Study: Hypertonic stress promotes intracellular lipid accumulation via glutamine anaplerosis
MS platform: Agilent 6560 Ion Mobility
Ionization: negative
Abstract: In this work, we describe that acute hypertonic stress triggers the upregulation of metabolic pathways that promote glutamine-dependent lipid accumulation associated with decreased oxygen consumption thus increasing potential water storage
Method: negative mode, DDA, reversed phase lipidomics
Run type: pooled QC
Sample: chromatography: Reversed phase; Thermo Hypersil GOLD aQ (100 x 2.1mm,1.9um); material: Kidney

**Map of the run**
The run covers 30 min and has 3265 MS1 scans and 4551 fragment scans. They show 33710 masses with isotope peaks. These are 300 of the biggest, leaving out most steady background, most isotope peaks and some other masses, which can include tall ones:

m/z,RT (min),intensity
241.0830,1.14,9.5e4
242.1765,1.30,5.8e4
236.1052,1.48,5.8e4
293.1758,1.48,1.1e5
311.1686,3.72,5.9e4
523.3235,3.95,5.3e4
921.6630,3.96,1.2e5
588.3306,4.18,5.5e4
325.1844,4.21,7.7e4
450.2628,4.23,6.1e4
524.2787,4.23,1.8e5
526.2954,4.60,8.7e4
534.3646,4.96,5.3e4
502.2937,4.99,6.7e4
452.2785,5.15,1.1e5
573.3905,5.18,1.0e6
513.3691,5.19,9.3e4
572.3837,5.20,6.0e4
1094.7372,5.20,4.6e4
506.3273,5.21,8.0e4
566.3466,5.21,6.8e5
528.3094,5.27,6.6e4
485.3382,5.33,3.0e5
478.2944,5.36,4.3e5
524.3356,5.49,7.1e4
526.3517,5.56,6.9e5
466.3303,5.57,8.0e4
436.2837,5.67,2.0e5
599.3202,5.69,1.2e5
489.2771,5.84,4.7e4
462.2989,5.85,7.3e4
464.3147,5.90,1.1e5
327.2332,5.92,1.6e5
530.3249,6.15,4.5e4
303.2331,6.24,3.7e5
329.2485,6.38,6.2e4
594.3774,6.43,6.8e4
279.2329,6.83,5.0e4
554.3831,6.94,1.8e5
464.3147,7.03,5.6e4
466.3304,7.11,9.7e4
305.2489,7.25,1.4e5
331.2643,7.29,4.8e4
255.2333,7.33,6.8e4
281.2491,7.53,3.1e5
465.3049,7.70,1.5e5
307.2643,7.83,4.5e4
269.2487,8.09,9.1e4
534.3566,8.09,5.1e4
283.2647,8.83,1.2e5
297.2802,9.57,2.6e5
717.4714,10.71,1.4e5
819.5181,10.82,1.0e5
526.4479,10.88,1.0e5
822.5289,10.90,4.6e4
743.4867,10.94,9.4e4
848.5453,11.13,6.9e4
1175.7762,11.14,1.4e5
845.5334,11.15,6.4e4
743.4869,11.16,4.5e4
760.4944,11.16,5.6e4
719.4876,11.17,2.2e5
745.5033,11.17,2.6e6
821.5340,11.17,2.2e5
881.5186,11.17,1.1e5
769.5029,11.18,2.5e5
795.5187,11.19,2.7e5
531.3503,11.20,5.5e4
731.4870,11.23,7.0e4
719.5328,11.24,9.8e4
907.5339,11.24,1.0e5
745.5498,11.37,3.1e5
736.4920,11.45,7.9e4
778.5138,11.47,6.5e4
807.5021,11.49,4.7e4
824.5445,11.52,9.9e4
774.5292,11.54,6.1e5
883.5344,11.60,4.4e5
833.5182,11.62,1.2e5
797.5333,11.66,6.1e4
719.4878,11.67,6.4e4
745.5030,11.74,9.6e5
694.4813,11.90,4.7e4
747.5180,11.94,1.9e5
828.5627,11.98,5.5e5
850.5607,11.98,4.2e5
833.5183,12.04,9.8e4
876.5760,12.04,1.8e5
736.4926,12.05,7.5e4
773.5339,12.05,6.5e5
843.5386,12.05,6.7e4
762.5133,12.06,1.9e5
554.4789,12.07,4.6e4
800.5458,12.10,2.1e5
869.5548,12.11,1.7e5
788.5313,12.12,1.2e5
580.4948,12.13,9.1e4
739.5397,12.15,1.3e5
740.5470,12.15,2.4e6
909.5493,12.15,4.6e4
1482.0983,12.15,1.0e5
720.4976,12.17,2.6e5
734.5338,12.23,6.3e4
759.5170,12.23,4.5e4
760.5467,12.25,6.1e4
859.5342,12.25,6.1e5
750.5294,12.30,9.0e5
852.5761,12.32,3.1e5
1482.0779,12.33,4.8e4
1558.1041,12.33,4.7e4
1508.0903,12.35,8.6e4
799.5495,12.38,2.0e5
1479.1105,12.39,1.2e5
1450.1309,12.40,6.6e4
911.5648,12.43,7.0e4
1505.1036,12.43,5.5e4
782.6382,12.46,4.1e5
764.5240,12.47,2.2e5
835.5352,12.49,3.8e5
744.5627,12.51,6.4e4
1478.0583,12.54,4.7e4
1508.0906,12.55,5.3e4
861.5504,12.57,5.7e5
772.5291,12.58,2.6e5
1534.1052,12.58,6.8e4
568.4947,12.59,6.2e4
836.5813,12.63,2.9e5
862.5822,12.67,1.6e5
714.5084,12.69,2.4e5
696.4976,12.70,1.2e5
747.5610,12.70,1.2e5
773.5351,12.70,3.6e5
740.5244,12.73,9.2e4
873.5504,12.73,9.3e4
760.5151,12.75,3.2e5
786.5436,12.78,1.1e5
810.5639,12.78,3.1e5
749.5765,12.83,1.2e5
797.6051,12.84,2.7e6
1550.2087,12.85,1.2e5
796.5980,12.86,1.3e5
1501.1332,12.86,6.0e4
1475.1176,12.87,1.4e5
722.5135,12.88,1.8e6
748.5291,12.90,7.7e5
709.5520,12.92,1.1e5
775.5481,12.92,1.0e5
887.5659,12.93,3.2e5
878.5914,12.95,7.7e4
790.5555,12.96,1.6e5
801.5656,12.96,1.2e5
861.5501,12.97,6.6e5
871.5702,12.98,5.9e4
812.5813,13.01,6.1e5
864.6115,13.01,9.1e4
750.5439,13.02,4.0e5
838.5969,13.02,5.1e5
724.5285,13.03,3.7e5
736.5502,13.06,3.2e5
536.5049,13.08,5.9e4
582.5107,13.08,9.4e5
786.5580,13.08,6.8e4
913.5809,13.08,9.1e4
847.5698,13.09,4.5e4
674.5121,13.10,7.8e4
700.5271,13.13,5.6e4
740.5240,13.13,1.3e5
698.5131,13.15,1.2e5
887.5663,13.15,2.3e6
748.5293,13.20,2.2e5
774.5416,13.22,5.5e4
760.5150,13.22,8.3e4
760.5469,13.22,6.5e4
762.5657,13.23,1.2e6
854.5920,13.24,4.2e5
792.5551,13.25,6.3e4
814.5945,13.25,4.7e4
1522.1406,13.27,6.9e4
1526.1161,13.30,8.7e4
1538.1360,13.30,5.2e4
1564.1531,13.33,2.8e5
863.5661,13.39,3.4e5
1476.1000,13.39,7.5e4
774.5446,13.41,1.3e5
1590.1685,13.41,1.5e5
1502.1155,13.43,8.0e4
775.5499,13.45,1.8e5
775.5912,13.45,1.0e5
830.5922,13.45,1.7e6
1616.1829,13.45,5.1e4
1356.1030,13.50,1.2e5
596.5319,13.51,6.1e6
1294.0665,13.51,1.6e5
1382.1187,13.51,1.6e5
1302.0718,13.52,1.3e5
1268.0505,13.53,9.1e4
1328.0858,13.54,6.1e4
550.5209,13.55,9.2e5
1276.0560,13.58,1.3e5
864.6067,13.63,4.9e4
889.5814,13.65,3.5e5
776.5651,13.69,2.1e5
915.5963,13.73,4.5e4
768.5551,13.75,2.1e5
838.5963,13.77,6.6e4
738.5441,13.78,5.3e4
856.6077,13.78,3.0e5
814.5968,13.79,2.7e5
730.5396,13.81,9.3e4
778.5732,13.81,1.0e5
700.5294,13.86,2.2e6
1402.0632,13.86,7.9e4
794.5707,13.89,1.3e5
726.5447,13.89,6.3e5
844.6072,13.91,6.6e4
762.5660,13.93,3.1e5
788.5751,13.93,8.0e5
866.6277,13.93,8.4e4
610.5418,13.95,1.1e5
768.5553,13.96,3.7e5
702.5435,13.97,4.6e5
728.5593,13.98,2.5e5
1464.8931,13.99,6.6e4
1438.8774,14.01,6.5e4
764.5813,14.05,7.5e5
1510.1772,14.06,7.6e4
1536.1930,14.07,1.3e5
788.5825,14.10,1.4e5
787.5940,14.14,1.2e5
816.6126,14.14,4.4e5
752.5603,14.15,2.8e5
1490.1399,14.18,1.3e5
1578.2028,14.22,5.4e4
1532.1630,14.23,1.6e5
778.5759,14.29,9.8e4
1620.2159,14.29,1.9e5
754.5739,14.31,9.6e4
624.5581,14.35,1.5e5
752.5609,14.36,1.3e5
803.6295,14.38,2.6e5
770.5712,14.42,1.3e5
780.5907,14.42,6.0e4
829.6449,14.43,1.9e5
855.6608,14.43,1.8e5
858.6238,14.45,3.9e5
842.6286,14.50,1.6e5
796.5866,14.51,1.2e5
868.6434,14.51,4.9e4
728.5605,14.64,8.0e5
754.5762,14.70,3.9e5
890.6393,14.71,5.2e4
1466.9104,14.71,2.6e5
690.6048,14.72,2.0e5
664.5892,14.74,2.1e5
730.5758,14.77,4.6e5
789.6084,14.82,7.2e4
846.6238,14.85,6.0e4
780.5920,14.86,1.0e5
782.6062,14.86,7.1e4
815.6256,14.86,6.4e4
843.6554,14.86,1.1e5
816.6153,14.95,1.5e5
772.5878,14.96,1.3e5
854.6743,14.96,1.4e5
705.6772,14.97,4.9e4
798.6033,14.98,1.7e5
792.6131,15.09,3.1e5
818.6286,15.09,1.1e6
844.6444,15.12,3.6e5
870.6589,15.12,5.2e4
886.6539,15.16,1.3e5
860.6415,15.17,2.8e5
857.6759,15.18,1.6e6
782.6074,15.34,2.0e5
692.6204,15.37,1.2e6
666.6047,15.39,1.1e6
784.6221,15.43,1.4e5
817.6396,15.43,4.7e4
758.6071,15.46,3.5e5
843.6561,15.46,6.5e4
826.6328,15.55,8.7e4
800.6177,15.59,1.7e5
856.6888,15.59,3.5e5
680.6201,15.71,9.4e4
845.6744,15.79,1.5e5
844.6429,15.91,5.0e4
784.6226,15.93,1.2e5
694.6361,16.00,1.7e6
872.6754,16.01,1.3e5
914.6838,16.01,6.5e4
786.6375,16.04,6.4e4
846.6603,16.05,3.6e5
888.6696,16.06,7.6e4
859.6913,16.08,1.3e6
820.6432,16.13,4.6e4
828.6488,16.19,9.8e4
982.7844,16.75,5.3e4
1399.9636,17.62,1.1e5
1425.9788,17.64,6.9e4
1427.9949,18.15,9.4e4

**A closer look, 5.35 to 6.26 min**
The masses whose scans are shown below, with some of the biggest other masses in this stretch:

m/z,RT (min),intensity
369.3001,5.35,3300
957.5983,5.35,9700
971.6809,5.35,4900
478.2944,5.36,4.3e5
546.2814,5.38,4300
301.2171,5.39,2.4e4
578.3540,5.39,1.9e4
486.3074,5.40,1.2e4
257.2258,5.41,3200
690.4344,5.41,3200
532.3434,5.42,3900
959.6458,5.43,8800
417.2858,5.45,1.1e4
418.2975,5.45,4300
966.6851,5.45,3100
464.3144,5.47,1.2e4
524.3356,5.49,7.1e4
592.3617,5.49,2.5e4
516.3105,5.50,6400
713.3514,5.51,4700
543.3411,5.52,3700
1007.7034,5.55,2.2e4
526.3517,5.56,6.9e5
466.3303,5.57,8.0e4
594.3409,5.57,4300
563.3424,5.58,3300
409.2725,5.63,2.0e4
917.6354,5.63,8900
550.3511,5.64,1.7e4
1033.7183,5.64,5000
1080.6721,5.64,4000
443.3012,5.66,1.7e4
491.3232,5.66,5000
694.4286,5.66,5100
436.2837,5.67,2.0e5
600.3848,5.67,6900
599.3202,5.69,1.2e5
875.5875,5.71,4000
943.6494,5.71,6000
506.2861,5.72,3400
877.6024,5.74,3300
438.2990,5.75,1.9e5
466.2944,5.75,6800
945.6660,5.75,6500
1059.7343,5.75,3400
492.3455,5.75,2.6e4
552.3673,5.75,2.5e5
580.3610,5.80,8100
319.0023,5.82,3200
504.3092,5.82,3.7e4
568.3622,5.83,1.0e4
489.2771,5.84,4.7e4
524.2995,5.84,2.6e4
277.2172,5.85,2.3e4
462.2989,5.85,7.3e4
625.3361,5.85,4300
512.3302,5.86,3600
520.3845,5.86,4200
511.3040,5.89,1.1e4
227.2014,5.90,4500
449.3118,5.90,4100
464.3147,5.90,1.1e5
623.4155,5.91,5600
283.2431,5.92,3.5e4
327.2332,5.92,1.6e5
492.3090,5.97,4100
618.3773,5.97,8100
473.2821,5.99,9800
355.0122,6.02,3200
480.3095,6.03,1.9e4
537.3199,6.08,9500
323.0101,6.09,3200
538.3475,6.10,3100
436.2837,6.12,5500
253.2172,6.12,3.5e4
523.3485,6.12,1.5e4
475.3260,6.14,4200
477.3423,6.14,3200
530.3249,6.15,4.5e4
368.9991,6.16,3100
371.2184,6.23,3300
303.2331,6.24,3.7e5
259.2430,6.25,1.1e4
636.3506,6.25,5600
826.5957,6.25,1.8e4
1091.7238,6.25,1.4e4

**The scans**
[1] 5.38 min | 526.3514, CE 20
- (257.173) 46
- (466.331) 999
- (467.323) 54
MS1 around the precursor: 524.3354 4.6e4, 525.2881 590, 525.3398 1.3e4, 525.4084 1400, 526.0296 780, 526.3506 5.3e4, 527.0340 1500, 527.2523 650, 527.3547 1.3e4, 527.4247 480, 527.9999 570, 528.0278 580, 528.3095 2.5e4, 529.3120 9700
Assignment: C25H53NO8P-; most likely C24H52NO6P as [M+HCOO]-. No structure assigned.

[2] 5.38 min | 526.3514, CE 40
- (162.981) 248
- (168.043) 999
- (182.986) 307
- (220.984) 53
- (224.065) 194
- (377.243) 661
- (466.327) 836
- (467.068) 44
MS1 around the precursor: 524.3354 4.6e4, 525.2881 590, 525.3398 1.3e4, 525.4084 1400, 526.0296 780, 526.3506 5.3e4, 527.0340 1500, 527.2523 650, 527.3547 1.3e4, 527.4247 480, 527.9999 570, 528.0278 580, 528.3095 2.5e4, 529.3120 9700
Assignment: Ion formula C25H53NO8P-; adduct and structure open. This scan alone may not settle the call.

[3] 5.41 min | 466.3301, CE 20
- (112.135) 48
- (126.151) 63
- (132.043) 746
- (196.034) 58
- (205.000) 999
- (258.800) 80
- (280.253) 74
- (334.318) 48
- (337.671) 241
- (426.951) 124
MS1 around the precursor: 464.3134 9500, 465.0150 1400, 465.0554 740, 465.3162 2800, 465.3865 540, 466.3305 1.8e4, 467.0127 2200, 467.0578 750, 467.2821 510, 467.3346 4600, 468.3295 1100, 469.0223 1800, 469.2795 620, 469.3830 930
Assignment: Ion formula C23H49NO6P-; adduct and structure open. Another ion of the same compound would help confirm this.

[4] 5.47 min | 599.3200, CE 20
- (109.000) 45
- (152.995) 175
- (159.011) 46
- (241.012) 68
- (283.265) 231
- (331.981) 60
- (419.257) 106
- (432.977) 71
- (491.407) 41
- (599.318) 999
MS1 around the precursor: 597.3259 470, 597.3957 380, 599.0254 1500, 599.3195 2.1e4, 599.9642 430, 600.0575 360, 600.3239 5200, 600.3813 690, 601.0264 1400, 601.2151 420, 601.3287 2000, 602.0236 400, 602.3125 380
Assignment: [M-H]- of LPI 18:0, C27H53O12P (rule-based lipid annotation). Branching and the place of the chain on the backbone are not determined.
Peak formulas, by exact mass:
- m/z 599.318 C27H52O12P- precursor
- m/z 241.012 C6H10O8P-
- m/z 152.995 C3H6O5P-

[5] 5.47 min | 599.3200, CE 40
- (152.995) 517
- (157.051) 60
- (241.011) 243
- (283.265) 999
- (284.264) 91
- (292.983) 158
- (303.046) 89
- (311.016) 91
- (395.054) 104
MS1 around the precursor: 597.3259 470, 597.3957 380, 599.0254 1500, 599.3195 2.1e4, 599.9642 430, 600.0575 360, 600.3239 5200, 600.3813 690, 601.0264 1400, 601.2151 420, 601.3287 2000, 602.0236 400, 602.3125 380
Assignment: Level 3: LPI 18:0 | C27H53O12P | [M-H]-. The spectrum gives chain length, not branching or attachment site.
Peak formulas, by exact mass:
- m/z 311.016 C9H12O10P-
- m/z 241.011 C6H10O8P-
- m/z 157.051 C7H9O4-
- m/z 152.995 C3H6O5P-

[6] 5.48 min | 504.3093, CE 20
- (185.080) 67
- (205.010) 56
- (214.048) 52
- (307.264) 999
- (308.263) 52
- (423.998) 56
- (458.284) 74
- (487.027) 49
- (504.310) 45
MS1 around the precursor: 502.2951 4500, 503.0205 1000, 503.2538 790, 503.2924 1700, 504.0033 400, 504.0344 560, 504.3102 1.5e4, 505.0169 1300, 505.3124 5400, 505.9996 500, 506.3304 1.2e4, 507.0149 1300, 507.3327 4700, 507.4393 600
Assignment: Lipid: LPE 20:2 (C25H48NO7P, [M-H]-). The chain is known only by its carbons and double bonds.
Peak formulas, by exact mass:
- m/z 504.310 C25H47NO7P- precursor
- m/z 307.264 C20H35O2- (C5H12NO5P lost)
- m/z 214.048 C5H13NO6P-

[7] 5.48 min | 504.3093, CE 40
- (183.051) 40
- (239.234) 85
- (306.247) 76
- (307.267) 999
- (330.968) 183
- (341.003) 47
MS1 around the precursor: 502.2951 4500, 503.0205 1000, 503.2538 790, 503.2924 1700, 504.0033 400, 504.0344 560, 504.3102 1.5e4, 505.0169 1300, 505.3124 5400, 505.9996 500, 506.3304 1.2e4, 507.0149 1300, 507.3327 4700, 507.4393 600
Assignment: Ion formula C25H47NO7P-; adduct and structure open. This scan alone may not settle the call.

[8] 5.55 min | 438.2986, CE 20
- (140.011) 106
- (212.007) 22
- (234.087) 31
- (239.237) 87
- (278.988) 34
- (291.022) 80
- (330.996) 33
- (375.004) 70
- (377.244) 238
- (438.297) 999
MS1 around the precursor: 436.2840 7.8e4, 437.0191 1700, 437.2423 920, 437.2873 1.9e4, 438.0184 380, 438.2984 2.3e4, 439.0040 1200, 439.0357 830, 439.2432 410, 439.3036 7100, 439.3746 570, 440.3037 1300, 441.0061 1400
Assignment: Formula candidates: C21H45NO6P-, score 0.75. Top candidate: [M-H]- of C21H46NO6P. Assuming C21H45NO6P-: assigned ions: 377.244 C19H38O5P-, 239.237 C16H31O-, 140.011 C2H7NO4P-. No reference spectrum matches.

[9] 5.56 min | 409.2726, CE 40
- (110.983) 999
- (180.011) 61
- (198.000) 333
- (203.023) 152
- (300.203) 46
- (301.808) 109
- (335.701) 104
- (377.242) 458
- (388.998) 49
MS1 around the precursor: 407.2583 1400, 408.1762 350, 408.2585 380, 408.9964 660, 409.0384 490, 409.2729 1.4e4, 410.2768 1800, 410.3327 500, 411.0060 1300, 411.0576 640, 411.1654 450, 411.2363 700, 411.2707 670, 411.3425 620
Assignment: Best ion formula, uncertain: C20H42O6P-. Some main peaks are unassigned, so the spectrum may be mixed.

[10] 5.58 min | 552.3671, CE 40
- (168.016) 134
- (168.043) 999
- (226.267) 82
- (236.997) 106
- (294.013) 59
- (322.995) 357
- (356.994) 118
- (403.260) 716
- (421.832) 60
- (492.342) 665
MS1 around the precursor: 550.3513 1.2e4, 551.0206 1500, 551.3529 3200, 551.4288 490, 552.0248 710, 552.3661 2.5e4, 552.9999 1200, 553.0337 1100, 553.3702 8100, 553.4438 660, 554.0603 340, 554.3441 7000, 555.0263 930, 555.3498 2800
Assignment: Best ion formula, uncertain: C27H55NO8P-. (p = 0.82).
Peak formulas, by exact mass:
- m/z 403.260 C21H40O5P- (C6H15NO3 lost)
- m/z 168.043 C4H11NO4P-

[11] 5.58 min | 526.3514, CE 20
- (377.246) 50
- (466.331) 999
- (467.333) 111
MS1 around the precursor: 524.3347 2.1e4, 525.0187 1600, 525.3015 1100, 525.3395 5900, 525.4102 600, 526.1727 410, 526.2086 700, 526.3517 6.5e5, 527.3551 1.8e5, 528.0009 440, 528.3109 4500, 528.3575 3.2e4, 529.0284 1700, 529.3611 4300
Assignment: C25H53NO8P-; most likely C24H52NO6P as [M+HCOO]-. No structure assigned.

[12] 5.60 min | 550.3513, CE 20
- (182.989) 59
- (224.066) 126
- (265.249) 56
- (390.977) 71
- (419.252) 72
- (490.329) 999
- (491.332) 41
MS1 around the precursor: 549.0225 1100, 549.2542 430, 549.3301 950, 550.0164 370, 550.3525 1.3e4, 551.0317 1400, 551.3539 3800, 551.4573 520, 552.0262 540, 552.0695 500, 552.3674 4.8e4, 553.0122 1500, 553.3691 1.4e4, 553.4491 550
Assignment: Best ion formula, uncertain: C27H53NO8P-. This scan alone may not settle the call. (p = 0.81).
Peak formulas, by exact mass:
- m/z 490.329 C25H49NO6P- (C2H4O2 lost)

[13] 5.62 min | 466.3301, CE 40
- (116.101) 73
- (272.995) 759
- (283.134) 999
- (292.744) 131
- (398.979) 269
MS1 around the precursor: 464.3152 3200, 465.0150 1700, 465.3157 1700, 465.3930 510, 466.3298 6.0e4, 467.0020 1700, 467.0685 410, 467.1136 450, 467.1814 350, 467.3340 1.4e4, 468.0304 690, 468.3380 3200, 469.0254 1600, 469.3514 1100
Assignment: Ion formula C23H49NO6P-; adduct and structure open. Some main peaks are unassigned, so the spectrum may be mixed.

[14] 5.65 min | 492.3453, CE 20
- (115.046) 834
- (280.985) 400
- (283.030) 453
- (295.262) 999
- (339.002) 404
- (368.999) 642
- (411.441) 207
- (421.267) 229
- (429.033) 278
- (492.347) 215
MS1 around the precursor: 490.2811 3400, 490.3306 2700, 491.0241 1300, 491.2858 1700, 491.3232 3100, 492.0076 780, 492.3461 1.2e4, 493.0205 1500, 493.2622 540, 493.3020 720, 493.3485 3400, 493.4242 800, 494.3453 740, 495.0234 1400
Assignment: Best ion formula, uncertain: C25H51NO6P-. Another ion of the same compound would help confirm this. Some main peaks are unassigned, so the spectrum may be mixed.

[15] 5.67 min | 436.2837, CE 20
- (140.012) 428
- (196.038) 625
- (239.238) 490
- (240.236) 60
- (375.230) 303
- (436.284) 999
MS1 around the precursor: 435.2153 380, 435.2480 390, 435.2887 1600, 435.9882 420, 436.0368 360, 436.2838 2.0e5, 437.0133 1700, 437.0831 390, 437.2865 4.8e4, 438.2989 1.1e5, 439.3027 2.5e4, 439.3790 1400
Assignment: Ion formula C21H43NO6P-; adduct and structure open. (p = 1.00).
Peak formulas, by exact mass:
- m/z 436.284 C21H43NO6P- precursor
- m/z 375.230 C19H36O5P- (C2H7NO lost)
- m/z 196.038 C5H11NO5P-

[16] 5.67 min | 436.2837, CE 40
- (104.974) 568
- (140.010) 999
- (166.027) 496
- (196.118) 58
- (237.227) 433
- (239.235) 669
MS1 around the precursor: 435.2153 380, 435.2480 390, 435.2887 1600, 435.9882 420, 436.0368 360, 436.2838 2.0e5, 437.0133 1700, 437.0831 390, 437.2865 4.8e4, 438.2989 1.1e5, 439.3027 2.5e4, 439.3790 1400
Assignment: Ion formula C21H43NO6P-; adduct and structure open. This scan alone may not settle the call.

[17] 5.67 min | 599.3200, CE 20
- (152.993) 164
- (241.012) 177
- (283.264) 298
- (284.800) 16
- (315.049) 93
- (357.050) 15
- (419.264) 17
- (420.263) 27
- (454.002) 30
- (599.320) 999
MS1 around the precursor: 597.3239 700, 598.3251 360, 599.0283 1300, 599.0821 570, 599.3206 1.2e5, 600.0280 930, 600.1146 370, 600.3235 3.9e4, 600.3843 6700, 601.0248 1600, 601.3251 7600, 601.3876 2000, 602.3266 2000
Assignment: Level 3: LPI 18:0 | C27H53O12P | [M-H]-.
Peak formulas, by exact mass:
- m/z 599.320 C27H52O12P- precursor
- m/z 419.264 C21H39O8- (C6H13O4P lost)
- m/z 315.049 C9H16O10P-
- m/z 283.264 C18H35O2-
- m/z 241.012 C6H10O8P-

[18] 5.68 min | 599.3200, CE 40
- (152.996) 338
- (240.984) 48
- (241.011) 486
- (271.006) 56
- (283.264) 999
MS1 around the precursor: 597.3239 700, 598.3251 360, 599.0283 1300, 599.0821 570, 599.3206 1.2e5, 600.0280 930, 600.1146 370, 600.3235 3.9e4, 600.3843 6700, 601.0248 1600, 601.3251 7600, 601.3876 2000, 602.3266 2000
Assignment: LPI 18:0, C27H53O12P, [M-H]-; lysophosphatidylinositol by its class-specific fragments.
Peak formulas, by exact mass:
- m/z 283.264 C18H35O2-
- m/z 241.011 C6H10O8P-
- m/z 152.996 C3H6O5P-

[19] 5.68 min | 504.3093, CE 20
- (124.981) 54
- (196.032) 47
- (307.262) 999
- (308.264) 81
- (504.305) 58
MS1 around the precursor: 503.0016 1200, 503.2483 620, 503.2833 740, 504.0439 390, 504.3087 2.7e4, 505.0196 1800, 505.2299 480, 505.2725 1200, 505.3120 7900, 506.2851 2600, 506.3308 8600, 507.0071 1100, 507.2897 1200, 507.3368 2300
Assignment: A weak lead: LPE 20:2, C25H48NO7P, [M-H]-. (p = 0.58).
Peak formulas, by exact mass:
- m/z 504.305 C25H47NO7P- precursor
- m/z 307.262 C20H35O2- (C5H12NO5P lost)

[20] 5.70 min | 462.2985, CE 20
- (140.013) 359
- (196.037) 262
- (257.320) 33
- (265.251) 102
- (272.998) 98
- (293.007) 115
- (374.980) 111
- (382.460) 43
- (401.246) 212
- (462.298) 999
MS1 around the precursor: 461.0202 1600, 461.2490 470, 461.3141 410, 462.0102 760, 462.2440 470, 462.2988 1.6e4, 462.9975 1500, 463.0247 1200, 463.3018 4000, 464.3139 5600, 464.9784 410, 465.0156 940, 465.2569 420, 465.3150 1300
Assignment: Best ion formula, uncertain: C23H45NO6P-. This scan alone may not settle the call.

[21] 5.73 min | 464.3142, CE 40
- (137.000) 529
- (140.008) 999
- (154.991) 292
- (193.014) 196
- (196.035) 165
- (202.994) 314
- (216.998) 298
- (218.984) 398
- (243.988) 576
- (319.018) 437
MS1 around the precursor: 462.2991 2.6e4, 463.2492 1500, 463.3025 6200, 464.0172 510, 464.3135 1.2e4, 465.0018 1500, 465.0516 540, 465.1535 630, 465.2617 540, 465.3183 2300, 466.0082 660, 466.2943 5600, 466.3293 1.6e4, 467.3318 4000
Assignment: Best ion formula, uncertain: C23H47NO6P-.

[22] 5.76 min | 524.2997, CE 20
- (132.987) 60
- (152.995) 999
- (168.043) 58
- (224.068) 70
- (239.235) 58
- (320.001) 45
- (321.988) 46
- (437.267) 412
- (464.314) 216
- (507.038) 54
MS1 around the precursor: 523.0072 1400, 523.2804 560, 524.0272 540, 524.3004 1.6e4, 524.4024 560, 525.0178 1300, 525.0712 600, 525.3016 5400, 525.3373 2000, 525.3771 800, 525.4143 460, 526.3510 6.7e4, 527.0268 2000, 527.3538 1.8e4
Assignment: Ion formula C24H47NO9P-; adduct and structure open. (p = 0.97).
Peak formulas, by exact mass:
- m/z 437.267 C21H42O7P- (C3H5NO2 lost)
- m/z 224.068 C7H15NO5P-
- m/z 168.043 C4H11NO4P-
- m/z 152.995 C3H6O5P-

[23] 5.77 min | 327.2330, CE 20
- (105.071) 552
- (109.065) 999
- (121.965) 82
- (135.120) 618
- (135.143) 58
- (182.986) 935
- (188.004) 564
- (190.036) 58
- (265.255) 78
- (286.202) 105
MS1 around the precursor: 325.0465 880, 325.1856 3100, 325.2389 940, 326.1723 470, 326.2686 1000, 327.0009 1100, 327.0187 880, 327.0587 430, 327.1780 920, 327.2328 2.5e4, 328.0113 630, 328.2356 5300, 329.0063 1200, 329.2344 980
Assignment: Best ion formula, uncertain: C22H31O2-. Some main peaks are unassigned, so the spectrum may be mixed.

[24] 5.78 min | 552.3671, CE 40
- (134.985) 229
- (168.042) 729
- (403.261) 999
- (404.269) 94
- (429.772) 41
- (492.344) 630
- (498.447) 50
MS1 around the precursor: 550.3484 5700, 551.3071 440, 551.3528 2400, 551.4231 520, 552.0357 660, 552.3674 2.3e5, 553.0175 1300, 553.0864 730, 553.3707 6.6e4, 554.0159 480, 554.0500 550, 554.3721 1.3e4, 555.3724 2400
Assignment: Best ion formula, uncertain: C27H55NO8P-. (p = 0.86).
Peak formulas, by exact mass:
- m/z 492.344 C25H51NO6P- (C2H4O2 lost)
- m/z 403.261 C21H40O5P- (C6H15NO3 lost)
- m/z 168.042 C4H11NO4P-
- m/z 134.985 C3H4O4P-

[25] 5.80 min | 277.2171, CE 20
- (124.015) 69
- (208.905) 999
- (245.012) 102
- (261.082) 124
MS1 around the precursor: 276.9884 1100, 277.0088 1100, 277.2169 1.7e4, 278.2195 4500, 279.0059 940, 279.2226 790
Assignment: Best ion formula, uncertain: C18H29O2-. Some main peaks are unassigned, so the spectrum may be mixed.

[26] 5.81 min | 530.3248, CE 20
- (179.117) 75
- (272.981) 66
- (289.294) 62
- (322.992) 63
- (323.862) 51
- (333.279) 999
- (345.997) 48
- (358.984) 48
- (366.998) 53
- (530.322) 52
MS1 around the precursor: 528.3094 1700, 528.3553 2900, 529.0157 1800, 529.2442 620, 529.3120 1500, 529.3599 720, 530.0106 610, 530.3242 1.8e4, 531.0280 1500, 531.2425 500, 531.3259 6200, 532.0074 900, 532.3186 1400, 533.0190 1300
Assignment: A weak lead: LPE 22:3, C27H50NO7P, [M-H]-. (p = 0.51).
Peak formulas, by exact mass:
- m/z 530.322 C27H49NO7P- precursor
- m/z 333.279 C22H37O2- (C5H12NO5P lost)

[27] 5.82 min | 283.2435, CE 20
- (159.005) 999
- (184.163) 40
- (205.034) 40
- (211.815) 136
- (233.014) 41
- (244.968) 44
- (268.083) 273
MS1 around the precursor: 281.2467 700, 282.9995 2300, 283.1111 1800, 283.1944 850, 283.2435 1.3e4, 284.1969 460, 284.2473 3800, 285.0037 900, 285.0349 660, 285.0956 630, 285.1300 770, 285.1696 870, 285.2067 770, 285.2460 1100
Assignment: Best ion formula, uncertain: C21H31-. May be an in-source fragment.

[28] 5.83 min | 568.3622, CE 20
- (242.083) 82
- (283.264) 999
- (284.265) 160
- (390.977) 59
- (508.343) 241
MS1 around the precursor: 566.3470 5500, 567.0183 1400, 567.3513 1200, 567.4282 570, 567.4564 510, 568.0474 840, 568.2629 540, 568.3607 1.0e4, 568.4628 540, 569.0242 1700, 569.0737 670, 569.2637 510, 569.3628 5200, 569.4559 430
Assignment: [M+HCOO]- of LPC 18:0, C26H54NO7P. (p = 0.90).
Peak formulas, by exact mass:
- m/z 283.264 C18H35O2-

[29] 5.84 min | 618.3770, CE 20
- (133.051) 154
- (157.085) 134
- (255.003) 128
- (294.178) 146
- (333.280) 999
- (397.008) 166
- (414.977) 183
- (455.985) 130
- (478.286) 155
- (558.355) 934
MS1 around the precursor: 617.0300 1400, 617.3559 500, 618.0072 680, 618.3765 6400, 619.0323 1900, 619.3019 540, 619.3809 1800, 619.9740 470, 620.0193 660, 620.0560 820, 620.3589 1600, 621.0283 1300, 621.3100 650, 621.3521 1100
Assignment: Fragments are those of a lysophosphatidylcholine. Mass fits LPC 22:3, C30H56NO7P, as [M+HCOO]-.
Peak formulas, by exact mass:
- m/z 558.355 C29H53NO7P- (C2H4O2 lost)
- m/z 333.280 C22H37O2-
- m/z 133.051 C5H9O4-

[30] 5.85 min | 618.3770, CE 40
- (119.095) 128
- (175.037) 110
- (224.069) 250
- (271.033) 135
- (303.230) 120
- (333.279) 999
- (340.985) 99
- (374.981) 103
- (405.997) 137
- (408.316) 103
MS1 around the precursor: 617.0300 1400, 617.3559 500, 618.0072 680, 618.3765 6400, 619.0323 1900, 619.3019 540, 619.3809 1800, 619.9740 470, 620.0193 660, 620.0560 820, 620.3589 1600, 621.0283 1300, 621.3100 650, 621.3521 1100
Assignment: A weak lead: LPC 22:3, C30H56NO7P, [M+HCOO]-. (p = 0.58).
Peak formulas, by exact mass:
- m/z 333.279 C22H37O2-
- m/z 224.069 C7H15NO5P-
- m/z 175.037 C3H12O6P-

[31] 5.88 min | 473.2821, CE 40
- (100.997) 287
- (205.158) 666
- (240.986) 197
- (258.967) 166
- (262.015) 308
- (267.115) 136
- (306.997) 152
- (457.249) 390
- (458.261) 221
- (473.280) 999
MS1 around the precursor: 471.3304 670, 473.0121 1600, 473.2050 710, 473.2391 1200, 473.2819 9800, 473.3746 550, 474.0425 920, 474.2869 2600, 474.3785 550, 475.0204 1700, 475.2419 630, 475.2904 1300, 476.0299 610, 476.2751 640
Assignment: Best ion formula, uncertain: C28H42O4P-. Some main peaks are unassigned, so the spectrum may be mixed.

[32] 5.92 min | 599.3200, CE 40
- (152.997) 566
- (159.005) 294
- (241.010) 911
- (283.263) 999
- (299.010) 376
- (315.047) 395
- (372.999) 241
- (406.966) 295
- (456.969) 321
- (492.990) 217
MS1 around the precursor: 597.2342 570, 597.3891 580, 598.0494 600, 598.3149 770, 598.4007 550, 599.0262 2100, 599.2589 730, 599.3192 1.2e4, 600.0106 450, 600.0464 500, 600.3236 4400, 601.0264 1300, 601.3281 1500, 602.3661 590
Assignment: lysophosphatidylinositol; LPI 18:0; C27H53O12P; [M-H]-. The spectrum gives chain length, not branching or attachment site.
Peak formulas, by exact mass:
- m/z 315.047 C9H16O10P-
- m/z 283.263 C18H35O2-
- m/z 241.010 C6H10O8P-
- m/z 159.005 C2H8O6P-

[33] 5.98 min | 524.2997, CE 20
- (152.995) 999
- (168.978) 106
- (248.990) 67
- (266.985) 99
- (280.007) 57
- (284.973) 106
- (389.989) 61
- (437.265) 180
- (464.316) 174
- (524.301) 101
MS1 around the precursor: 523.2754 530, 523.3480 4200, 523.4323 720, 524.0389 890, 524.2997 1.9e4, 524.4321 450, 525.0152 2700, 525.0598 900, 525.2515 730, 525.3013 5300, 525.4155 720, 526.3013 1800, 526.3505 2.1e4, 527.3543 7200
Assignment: Ion formula C24H47NO9P-; adduct and structure open. (p = 0.97).
Peak formulas, by exact mass:
- m/z 524.301 C24H47NO9P- precursor
- m/z 437.265 C21H42O7P- (C3H5NO2 lost)
- m/z 152.995 C3H6O5P-

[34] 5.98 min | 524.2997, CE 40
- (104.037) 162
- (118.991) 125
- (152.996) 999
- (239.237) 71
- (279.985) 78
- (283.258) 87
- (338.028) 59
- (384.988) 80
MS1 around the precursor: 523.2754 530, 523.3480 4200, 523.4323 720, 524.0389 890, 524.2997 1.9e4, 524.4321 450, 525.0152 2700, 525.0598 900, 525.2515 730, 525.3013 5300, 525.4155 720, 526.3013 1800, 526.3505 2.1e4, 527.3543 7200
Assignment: Ion formula C24H47NO9P-; adduct and structure open. This scan alone may not settle the call. (p = 0.95).
Peak formulas, by exact mass:
- m/z 239.237 C16H31O-
- m/z 152.996 C3H6O5P-

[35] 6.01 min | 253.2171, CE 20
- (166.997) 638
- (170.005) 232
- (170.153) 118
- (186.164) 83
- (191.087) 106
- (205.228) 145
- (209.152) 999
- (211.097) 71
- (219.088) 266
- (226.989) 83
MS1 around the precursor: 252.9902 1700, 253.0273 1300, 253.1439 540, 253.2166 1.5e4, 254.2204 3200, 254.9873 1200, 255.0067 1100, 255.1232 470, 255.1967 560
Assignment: Best ion formula, uncertain: C16H29O2-. This scan alone may not settle the call. Some main peaks are unassigned, so the spectrum may be mixed.

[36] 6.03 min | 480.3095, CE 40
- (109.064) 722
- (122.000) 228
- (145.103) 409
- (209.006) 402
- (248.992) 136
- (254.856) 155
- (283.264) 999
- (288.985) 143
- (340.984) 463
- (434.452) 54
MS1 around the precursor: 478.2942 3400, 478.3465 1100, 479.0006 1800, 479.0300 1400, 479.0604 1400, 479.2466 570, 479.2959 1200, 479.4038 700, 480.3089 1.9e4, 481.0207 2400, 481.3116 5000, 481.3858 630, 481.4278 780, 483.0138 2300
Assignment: A weak lead: LPE 18:0, C23H48NO7P, [M-H]-.

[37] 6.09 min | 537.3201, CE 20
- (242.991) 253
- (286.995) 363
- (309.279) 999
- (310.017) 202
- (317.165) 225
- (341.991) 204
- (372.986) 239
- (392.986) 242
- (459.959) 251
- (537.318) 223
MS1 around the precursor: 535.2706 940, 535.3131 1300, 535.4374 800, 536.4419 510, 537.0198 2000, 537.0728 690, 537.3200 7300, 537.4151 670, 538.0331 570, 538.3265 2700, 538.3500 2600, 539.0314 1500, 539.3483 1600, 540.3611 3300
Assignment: Formula candidates: C26H50O9P-, score 0.20. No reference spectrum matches.

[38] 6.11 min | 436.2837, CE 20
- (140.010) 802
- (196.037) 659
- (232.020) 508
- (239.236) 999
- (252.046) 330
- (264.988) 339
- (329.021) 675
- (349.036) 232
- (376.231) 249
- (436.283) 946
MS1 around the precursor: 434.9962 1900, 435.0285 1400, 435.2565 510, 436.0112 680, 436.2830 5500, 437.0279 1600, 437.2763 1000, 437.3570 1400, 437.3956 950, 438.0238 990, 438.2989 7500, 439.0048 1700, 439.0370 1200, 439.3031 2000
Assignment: Best ion formula, uncertain: C21H43NO6P-. Some main peaks are unassigned, so the spectrum may be mixed.

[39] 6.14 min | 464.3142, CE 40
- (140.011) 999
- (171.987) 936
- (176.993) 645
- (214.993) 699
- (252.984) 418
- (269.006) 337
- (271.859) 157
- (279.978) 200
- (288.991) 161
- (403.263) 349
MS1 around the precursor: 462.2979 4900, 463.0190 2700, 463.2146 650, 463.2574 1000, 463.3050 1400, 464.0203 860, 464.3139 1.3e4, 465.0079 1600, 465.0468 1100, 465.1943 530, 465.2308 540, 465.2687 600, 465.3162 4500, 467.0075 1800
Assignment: Best ion formula, uncertain: C23H47NO6P-. Some main peaks are unassigned, so the spectrum may be mixed.

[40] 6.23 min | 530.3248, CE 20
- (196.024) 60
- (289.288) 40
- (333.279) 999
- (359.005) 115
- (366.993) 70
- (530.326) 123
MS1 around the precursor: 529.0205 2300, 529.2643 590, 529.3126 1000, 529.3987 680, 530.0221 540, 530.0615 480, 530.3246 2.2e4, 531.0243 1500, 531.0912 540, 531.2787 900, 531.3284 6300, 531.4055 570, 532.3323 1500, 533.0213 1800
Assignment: A weak lead: LPE 22:3, C27H50NO7P, [M-H]-. (p = 0.70).
Peak formulas, by exact mass:
- m/z 530.326 C27H49NO7P- precursor
- m/z 333.279 C22H37O2- (C5H12NO5P lost)

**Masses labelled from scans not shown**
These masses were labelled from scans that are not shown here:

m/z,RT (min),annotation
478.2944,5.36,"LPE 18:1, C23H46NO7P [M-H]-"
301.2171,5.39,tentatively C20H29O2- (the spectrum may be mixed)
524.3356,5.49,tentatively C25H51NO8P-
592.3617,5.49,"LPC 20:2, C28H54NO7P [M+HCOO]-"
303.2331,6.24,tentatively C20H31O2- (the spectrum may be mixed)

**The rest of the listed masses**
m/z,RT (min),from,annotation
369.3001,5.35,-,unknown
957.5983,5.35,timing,probably [2M-H]- of the molecule that gives 478.2944 (LPE 18:1)
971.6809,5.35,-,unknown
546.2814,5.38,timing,probably [M-H+HCOONa]- of the molecule that gives 478.2944 (LPE 18:1)
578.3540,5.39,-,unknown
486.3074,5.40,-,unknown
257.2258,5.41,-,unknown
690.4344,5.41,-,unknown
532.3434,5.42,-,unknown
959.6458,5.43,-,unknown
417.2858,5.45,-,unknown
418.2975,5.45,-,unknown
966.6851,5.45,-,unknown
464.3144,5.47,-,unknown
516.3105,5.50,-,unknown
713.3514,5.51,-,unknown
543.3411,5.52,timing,probably [M+NO3]- of the molecule that gives 526.3517 (C24H52NO6P)
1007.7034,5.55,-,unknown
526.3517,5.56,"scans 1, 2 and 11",probably C24H52NO6P [M+HCOO]-
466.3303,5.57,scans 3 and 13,probably C23H49NO6P-
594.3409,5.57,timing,probably [M+HCOO+HCOONa]- of the molecule that gives 526.3517 (C24H52NO6P)
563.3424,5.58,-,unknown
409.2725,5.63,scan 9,tentatively C20H42O6P- (the spectrum may be mixed)
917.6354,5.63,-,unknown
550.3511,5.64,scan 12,tentatively C27H53NO8P-
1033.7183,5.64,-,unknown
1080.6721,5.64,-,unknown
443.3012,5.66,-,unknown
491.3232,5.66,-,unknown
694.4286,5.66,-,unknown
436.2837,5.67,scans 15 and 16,C21H43NO6P-
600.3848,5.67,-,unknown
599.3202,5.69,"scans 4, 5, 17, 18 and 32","LPI 18:0, C27H53O12P [M-H]-"
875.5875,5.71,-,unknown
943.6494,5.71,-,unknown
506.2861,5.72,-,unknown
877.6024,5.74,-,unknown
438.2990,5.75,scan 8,unknown
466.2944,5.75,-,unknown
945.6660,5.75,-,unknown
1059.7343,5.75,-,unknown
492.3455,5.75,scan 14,tentatively C25H51NO6P- (the spectrum may be mixed)
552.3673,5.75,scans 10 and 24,tentatively C27H55NO8P-
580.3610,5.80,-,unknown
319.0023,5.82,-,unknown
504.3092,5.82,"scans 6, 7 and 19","LPE 20:2, C25H48NO7P [M-H]-"
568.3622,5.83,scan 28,"LPC 18:0, C26H54NO7P [M+HCOO]-"
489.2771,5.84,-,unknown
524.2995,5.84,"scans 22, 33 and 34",C24H47NO9P-
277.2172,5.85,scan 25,tentatively C18H29O2- (the spectrum may be mixed)
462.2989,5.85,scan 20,tentatively C23H45NO6P-
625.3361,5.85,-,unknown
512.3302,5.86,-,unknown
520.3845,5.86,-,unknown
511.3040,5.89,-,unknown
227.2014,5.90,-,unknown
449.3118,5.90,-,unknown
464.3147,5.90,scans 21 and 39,tentatively C23H47NO6P-
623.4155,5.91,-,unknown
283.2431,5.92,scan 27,tentatively C21H31-
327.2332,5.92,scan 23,tentatively C22H31O2- (the spectrum may be mixed)
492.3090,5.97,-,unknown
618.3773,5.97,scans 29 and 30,"LPC 22:3, C30H56NO7P [M+HCOO]-"
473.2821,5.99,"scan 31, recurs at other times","tentatively C28H42O4P- (the spectrum may be mixed) (perhaps background, or a peak's tail)"
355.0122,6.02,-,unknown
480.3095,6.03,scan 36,"tentatively LPE 18:0, C23H48NO7P [M-H]-"
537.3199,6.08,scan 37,unknown
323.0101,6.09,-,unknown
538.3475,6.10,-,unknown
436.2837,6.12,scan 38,tentatively C21H43NO6P- (the spectrum may be mixed)
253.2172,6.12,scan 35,tentatively C16H29O2- (the spectrum may be mixed)
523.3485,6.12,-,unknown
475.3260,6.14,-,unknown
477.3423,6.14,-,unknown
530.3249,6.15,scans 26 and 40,"tentatively LPE 22:3, C27H50NO7P [M-H]-"
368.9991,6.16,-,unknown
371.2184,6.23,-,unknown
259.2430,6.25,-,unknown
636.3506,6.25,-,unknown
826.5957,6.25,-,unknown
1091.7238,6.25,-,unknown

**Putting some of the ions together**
- At 5.36 min, 3 masses probably come from one molecule, LPE 18:1 (C23H46NO7P): 478.2944 [M-H]-, 546.2814 [M-H+HCOONa]- and 957.5983 [2M-H]-.
- At 5.56 min, 3 masses probably come from one molecule, C24H52NO6P: 526.3517 [M+HCOO]-, 543.3411 [M+NO3]- and 594.3409 [M+HCOO+HCOONa]-.